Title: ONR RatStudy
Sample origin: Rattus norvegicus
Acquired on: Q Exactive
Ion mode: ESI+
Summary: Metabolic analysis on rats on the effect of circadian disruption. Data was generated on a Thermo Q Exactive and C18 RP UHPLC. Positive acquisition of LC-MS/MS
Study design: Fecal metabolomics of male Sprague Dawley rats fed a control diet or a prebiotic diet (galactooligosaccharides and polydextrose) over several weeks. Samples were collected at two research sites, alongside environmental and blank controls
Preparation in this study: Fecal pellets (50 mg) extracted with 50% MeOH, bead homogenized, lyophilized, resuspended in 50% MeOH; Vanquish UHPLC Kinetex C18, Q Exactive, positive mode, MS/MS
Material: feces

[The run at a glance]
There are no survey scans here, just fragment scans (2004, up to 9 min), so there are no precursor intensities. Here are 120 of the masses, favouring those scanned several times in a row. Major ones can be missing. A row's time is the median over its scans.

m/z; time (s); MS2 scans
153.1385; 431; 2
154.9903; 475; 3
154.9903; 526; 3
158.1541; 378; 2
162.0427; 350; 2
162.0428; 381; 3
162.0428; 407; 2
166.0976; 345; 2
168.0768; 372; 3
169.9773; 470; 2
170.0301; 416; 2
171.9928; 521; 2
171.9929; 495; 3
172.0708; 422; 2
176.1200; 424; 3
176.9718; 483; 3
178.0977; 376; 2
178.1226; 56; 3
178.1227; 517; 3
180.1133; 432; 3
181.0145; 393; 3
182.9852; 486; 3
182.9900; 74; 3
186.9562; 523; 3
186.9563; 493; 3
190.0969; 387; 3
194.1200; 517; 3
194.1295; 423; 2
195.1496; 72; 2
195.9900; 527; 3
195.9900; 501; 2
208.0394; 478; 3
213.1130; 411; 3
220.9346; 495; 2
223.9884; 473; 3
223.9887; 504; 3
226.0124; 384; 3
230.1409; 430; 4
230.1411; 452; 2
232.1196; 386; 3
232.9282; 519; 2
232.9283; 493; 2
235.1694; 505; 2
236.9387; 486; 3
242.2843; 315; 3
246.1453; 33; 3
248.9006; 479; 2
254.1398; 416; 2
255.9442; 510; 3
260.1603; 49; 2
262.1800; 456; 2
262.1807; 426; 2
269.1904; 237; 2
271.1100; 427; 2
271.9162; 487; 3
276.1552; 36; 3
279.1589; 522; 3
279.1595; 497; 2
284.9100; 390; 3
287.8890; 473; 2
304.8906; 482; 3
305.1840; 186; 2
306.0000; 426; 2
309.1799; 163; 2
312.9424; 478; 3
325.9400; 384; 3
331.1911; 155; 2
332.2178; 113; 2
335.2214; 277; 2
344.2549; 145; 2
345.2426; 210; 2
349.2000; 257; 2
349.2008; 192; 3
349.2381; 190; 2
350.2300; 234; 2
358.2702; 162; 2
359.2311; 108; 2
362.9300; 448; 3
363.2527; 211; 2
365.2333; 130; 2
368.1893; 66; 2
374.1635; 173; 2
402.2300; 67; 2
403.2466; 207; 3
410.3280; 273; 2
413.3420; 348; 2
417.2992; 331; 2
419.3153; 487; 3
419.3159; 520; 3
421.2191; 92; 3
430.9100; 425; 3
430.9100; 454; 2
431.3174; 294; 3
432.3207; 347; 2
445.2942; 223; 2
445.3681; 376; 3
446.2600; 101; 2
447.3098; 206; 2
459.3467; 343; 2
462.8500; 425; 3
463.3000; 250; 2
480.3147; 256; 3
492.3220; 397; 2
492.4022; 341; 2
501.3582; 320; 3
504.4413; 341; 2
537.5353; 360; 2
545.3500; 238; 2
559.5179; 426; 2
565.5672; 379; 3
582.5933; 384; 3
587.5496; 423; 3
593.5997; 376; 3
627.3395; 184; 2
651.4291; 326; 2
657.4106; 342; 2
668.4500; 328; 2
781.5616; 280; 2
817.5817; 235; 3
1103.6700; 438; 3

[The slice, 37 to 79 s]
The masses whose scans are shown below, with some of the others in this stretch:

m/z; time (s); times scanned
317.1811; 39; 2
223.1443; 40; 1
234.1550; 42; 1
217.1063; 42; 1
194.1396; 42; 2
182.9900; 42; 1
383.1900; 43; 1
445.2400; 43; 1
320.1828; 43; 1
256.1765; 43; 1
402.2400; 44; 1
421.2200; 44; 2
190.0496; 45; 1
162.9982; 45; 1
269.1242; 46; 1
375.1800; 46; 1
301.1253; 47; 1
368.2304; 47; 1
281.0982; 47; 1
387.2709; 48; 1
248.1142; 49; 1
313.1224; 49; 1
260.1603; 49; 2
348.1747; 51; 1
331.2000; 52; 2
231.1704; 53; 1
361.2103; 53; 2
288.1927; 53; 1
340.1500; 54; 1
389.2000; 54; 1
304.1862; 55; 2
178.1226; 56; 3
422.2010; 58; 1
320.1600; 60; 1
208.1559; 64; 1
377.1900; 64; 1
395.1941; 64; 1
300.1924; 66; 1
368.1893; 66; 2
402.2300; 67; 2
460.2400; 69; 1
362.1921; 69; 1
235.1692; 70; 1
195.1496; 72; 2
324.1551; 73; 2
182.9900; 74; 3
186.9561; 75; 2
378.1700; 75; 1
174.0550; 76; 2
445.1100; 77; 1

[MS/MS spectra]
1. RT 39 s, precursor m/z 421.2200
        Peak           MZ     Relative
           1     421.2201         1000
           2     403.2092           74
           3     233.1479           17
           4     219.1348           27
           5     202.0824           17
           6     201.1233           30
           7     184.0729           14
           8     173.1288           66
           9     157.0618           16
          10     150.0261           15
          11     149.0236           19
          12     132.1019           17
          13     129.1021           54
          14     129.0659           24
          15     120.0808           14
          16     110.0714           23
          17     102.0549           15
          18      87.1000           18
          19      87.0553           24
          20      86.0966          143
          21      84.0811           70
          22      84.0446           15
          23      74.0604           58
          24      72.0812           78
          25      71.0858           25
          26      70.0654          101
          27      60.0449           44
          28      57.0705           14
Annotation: Neutral losses: H2O to 403.2092. Small ions: 120.0808 C8H10N+, 102.0549 C4H8NO2+, 87.0553 C3H7N2O+, 86.0966 C5H12N+, 84.0811 C5H10N+, 84.0446 C4H6NO+, 74.0604 C3H8NO+, 72.0812 C4H10N+, 71.0858 C5H11+, 70.0654 C4H8N+, 60.0449 C2H6NO+, 57.0705 C4H9+. Often a marker: 84.0811 (lysine or pipecolate immonium), 70.0654 (proline immonium); isomers are possible. Candidate ion formulas, none certain: C19H29N6O5+ 0.35; C18H33N2O9+ 0.10.

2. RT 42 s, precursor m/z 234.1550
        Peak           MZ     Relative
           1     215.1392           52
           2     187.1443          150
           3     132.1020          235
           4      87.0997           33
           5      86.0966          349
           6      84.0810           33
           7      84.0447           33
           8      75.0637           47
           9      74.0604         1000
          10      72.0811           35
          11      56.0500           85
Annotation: Unknown.

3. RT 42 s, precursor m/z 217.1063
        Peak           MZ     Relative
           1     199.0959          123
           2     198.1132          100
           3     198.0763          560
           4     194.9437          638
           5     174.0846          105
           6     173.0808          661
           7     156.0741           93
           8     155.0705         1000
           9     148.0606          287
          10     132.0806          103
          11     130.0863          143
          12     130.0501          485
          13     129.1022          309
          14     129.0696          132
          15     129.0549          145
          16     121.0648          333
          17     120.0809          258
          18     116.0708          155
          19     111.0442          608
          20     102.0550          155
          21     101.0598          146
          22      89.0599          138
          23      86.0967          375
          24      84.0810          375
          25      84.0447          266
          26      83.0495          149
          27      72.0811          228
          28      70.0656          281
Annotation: Neutral losses: H2O to 199.0959. Small ions: 132.0806 C9H10N+, 129.0696 C10H9+, 120.0809 C8H10N+, 89.0599 C4H9O2+, 86.0967 C5H12N+, 84.0810 C5H10N+, 84.0447 C4H6NO+, 72.0811 C4H10N+, 70.0656 C4H8N+. Often a marker: 120.0809 (phenylalanine immonium), 86.0967 (leucine or isoleucine immonium), 84.0810 (lysine or pipecolate immonium); isomers are possible.

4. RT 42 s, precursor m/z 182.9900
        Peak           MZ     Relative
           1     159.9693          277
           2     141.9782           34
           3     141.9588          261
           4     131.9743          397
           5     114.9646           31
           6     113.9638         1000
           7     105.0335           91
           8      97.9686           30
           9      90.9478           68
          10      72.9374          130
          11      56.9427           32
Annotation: Reads as inorganic or metal-containing ion. (p = 0.80)

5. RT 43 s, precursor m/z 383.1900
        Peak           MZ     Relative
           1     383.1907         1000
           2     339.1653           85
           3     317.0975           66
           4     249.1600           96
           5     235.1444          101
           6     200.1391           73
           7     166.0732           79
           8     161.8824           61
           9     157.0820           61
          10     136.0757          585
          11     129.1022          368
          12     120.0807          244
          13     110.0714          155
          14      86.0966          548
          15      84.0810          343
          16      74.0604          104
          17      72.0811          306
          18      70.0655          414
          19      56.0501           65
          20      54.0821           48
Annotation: Ion formula probably C15H28N4NaO6+. This ion alone may not settle the call. (p = 0.67).
Fragment ions: 383.1907 C15H28N4NaO6+ precursor | 249.1600 C14H21N2O2+ | 235.1444 C13H19N2O2+ | 200.1391 C9H18N3O2+ | 166.0732 C8H10N2O2+• | 136.0757 C8H10NO+ | 129.1022 C6H13N2O+ | 120.0807 C8H10N+ | 110.0714 C5H8N3+ | 86.0966 C5H12N+ | 84.0810 C5H10N+ | 74.0604 C3H8NO+ | 72.0811 C4H10N+ | 70.0655 C4H8N+ | 56.0501 C3H6N+

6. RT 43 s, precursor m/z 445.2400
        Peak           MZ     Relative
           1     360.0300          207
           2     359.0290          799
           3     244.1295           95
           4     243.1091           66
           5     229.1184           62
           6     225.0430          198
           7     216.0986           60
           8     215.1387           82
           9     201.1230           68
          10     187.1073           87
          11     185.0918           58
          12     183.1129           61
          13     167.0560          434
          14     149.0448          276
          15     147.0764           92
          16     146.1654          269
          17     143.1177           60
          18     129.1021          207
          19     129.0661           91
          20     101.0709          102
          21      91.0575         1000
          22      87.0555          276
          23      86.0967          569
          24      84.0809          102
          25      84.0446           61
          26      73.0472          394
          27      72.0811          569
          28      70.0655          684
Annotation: Small ions: 147.0764 C5H11N2O3+, 146.1654 C7H20N3+, 101.0709 C4H9N2O+, 87.0555 C3H7N2O+, 86.0967 C5H12N+, 84.0809 C5H10N+, 84.0446 C4H6NO+, 72.0811 C4H10N+, 70.0655 C4H8N+. Often a marker: 86.0967 (leucine or isoleucine immonium), 70.0655 (proline immonium); isomers are possible.

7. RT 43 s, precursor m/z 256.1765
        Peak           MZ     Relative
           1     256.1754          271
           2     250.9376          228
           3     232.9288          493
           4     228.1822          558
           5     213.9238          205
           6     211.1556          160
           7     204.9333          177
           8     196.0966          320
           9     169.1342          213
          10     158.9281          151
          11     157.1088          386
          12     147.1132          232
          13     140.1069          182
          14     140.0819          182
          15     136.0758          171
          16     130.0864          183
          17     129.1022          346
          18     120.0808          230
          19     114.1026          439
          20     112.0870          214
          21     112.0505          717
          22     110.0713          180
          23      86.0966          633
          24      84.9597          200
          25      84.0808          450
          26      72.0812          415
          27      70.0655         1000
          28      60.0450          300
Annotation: Ion formula probably C10H26NO6+. The call may need more than this one scan.

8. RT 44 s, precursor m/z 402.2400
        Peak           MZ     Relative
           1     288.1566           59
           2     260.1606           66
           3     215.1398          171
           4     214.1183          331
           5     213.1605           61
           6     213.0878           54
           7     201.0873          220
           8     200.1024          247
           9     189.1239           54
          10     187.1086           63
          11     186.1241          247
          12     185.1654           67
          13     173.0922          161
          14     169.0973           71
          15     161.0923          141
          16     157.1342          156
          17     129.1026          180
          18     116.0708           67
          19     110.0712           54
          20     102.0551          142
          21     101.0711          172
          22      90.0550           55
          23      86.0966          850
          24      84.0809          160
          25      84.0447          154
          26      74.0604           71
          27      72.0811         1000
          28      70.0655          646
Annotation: Small ions: 157.1342 C8H17N2O+, 116.0708 C5H10NO2+, 102.0551 C4H8NO2+, 101.0711 C4H9N2O+, 90.0550 C3H8NO2+, 86.0966 C5H12N+, 84.0809 C5H10N+, 84.0447 C4H6NO+, 74.0604 C3H8NO+, 72.0811 C4H10N+, 70.0655 C4H8N+. Often a marker: 86.0966 (leucine or isoleucine immonium), 84.0809 (lysine or pipecolate immonium), 84.0447 (glutamate or glutamine fragment); isomers are possible.

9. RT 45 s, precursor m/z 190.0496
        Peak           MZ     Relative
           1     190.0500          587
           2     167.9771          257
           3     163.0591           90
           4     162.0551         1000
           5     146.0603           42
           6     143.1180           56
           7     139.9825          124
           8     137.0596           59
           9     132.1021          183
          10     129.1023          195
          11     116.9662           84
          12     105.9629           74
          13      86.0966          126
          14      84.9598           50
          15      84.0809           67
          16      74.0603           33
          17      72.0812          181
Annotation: C10H8NO3+; most likely C10H7NO3 as [M+H]+. No structure assigned.

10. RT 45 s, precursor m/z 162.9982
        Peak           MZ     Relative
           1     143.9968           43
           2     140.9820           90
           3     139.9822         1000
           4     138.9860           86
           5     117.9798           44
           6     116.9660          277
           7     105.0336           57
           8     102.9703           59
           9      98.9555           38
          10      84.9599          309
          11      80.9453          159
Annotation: Reads as inorganic or metal-containing ion. A better scan would help confirm this. (p = 0.78)

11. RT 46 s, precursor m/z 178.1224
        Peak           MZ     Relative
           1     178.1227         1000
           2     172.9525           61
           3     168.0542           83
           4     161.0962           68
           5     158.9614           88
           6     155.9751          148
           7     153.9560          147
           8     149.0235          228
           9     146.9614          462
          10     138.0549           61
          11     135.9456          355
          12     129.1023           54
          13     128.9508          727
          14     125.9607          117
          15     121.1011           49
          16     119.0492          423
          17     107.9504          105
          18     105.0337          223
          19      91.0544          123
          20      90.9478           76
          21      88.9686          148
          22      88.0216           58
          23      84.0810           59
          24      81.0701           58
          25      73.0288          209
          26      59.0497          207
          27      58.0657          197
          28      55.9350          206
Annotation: The ion is C11H16NO+. Much of the strong signal is not assigned to this ion.

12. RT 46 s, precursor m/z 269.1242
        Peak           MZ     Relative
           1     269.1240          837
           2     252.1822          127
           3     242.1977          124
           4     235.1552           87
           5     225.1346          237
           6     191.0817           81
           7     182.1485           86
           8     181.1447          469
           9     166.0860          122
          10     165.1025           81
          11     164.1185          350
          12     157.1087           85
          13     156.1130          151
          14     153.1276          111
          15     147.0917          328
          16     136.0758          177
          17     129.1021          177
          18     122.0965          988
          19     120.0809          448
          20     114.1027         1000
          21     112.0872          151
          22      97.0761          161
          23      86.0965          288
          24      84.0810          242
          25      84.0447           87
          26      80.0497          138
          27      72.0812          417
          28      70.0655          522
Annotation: Neutral losses: CO2 to 225.1346. Small ions: 147.0917 C9H11N2+, 122.0965 C8H12N+, 120.0809 C8H10N+, 97.0761 C5H9N2+, 86.0965 C5H12N+, 84.0810 C5H10N+, 84.0447 C4H6NO+, 80.0497 C5H6N+, 72.0812 C4H10N+, 70.0655 C4H8N+. Often a marker: 120.0809 (phenylalanine immonium), 86.0965 (leucine or isoleucine immonium), 84.0810 (lysine or pipecolate immonium); isomers are possible. Candidate ion formulas, none certain: C11H17N4O4+ 0.37.

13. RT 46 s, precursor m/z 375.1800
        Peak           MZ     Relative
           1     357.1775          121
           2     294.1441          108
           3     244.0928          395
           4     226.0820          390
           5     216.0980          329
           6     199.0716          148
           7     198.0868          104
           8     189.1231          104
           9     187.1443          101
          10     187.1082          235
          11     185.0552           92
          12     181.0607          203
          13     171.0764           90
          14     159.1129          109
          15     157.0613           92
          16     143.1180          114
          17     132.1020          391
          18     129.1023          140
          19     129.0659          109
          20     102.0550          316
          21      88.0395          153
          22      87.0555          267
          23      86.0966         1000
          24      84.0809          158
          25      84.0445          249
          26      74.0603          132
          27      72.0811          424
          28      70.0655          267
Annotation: Small ions: 129.0659 C5H9N2O2+, 102.0550 C4H8NO2+, 88.0395 C3H6NO2+, 87.0555 C3H7N2O+, 86.0966 C5H12N+, 84.0809 C5H10N+, 84.0445 C4H6NO+, 74.0603 C3H8NO+, 72.0811 C4H10N+, 70.0655 C4H8N+. Often a marker: 86.0966 (leucine or isoleucine immonium), 84.0809 (lysine or pipecolate immonium), 84.0445 (glutamate or glutamine fragment); isomers are possible.

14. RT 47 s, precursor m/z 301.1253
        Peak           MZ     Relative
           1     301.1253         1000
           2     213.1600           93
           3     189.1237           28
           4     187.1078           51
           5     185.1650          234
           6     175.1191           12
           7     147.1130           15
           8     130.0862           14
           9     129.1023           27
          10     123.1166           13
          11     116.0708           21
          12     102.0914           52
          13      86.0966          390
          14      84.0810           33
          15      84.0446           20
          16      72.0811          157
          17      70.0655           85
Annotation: Small ions: 116.0708 C5H10NO2+, 86.0966 C5H12N+, 84.0810 C5H10N+, 84.0446 C4H6NO+, 72.0811 C4H10N+, 70.0655 C4H8N+. Often a marker: 86.0966 (leucine or isoleucine immonium), 70.0655 (proline immonium); isomers are possible.

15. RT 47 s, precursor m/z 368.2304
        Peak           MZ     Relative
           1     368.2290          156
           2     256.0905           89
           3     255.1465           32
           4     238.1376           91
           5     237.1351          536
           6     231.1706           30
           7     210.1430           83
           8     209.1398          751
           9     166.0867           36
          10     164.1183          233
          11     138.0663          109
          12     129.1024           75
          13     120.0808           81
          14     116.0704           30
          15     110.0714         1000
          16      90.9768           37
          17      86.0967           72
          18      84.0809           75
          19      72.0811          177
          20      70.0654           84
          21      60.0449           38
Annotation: C17H30N5O4+; most likely C17H29N5O4 as [M+H]+. No structure assigned. (p = 0.98).
Fragment ions: 368.2290 C17H30N5O4+ precursor | 237.1351 C11H17N4O2+ | 209.1398 C10H17N4O+ | 164.1183 C9H14N3+ | 138.0663 C6H8N3O+ | 129.1024 C6H13N2O+ | 120.0808 C8H10N+ | 110.0714 C5H8N3+ | 86.0967 C5H12N+ | 84.0809 C5H10N+ | 72.0811 C4H10N+ | 70.0654 C4H8N+
Possible structures for C17H29N5O4 [M+H]+ (probability): CCC(C)C(NC(=O)C(NC(=O)C(N)Cc1cnc[nH]1)C(C)C)C(=O)O, p=0.17 | CC(C)CC(NC(=O)C(NC(=O)C(N)Cc1cnc[nH]1)C(C)C)C(=O)O, p=0.06 | something else, p=0.77

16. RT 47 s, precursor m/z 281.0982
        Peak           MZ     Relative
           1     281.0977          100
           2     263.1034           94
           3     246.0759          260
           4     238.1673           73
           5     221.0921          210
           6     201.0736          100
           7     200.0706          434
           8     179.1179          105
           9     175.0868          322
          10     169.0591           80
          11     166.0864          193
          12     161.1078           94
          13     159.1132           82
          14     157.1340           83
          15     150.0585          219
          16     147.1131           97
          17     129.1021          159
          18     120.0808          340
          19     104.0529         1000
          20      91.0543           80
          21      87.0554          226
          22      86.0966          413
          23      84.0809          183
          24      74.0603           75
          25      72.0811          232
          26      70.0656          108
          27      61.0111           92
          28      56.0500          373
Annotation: Likely H-met-met-oh, CSCCC(N)C(=O)NC(CCSC)C(=O)O or a close isomer (C10H20N2O3S2, [M+H]+). (p = 0.75). Likely class: Carboxylic acids and derivatives.
Fragment ions: 281.0977 C10H21N2O3S2+ precursor | 179.1179 C10H15N2O+ | 166.0864 C9H12NO2+ | 161.1078 C10H13N2+ | 159.1132 C7H15N2O2+ | 157.1340 C8H17N2O+ | 150.0585 C5H12NO2S+ | 147.1131 C6H15N2O2+ | 129.1021 C6H13N2O+ | 120.0808 C8H10N+ | 104.0529 C4H10NS+ | 91.0543 C7H7+ | 87.0554 C3H7N2O+ | 86.0966 C5H12N+ | 84.0809 C5H10N+ | 74.0603 C3H8NO+ | 72.0811 C4H10N+ | 70.0656 C4H8N+ | 61.0111 C2H5S+ | 56.0500 C3H6N+

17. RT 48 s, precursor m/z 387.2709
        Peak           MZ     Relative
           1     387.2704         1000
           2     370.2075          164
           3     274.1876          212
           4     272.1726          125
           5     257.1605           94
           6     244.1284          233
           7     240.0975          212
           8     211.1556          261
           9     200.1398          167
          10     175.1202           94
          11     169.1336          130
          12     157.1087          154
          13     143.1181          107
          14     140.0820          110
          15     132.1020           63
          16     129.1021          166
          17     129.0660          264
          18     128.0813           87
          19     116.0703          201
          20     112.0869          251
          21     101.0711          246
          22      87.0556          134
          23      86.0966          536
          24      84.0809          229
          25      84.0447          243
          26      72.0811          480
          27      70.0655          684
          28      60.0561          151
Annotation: Tentatively isoleucylvalylarginine, CCC(C)C(N)C(=O)NC(C(=O)NC(CCCN=C(N)N)C(=O)O)C(C)C or a related isomer (C17H34N6O4, [M+H]+). (p = 0.51). Likely class: Polypeptides.
Fragment ions: 387.2704 C17H35N6O4+ precursor | 274.1876 C11H24N5O3+ | 272.1726 C11H22N5O3+ | 257.1605 C11H21N4O3+ | 244.1284 C10H18N3O4+ | 211.1556 C10H19N4O+ | 200.1398 C9H18N3O2+ | 169.1336 C9H17N2O+ | 157.1087 C6H13N4O+ | 143.1181 C7H15N2O+ | 140.0820 C6H10N3O+ | 132.1020 C6H14NO2+ | 129.1021 C6H13N2O+ | 129.0660 C5H9N2O2+ | 128.0813 C5H10N3O+ | 116.0703 C5H10NO2+ | 112.0869 C5H10N3+ | 101.0711 C4H9N2O+ | 87.0556 C3H7N2O+ | 86.0966 C5H12N+ | 84.0809 C5H10N+ | 84.0447 C4H6NO+ | 72.0811 C4H10N+ | 70.0655 C4H8N+

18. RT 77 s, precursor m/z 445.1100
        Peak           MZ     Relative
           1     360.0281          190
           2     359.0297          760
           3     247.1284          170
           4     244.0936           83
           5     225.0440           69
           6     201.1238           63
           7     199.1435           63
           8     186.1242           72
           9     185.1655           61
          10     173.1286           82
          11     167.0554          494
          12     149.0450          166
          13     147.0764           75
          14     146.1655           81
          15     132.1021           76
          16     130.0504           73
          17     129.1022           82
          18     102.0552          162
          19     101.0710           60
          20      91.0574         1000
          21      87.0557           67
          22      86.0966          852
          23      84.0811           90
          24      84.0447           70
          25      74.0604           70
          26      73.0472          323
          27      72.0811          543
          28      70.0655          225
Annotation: Small ions: 147.0764 C5H11N2O3+, 146.1655 C7H20N3+, 130.0504 C5H8NO3+, 102.0552 C4H8NO2+, 101.0710 C4H9N2O+, 87.0557 C3H7N2O+, 86.0966 C5H12N+, 84.0811 C5H10N+, 84.0447 C4H6NO+, 74.0604 C3H8NO+, 72.0811 C4H10N+, 70.0655 C4H8N+. Often a marker: 86.0966 (leucine or isoleucine immonium), 70.0655 (proline immonium); isomers are possible. Candidate ion formulas, none certain: C14H25N2O12S+ 0.10.

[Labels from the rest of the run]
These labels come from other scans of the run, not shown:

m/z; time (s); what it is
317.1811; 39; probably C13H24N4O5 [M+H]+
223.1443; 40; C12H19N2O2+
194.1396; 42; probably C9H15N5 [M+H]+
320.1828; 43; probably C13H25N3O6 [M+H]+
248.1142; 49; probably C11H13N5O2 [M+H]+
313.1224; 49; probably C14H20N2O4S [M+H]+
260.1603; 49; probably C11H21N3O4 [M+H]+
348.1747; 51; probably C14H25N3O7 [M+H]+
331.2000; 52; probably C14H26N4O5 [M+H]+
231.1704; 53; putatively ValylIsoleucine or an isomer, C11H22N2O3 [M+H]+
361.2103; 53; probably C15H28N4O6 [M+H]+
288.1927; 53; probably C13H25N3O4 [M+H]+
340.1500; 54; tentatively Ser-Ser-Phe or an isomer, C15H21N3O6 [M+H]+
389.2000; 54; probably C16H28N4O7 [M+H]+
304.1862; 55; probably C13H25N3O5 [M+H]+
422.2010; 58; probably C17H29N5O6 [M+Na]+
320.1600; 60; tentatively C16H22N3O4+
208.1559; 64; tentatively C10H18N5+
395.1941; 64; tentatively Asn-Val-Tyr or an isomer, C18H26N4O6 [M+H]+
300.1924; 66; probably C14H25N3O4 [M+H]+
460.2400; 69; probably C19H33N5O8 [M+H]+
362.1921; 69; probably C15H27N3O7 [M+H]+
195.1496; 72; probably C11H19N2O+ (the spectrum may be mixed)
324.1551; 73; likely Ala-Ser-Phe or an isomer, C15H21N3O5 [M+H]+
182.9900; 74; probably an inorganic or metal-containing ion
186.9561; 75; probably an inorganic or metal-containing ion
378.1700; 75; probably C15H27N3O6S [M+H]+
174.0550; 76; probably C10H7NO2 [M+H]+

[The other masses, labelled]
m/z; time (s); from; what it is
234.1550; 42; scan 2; not assigned
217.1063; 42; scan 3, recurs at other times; not assigned (perhaps background, or a peak's tail)
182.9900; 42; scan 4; probably an inorganic or metal-containing ion
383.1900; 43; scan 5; tentatively C15H28N4NaO6+
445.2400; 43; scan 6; not assigned
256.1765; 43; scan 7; tentatively C10H26NO6+
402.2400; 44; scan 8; not assigned
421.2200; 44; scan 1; not assigned
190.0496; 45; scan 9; probably C10H7NO3 [M+H]+
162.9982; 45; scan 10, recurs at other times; probably an inorganic or metal-containing ion (perhaps background, or a peak's tail)
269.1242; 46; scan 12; not assigned
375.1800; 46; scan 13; not assigned
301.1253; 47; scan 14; not assigned
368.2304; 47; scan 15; probably C17H29N5O4 [M+H]+
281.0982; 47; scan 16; likely H-met-met-oh or an isomer, C10H20N2O3S2 [M+H]+
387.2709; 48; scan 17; tentatively isoleucylvalylarginine or an isomer, C17H34N6O4 [M+H]+
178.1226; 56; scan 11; probably C11H16NO+ (the spectrum may be mixed)
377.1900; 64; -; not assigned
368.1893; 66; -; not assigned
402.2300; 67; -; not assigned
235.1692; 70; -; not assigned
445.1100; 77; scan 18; not assigned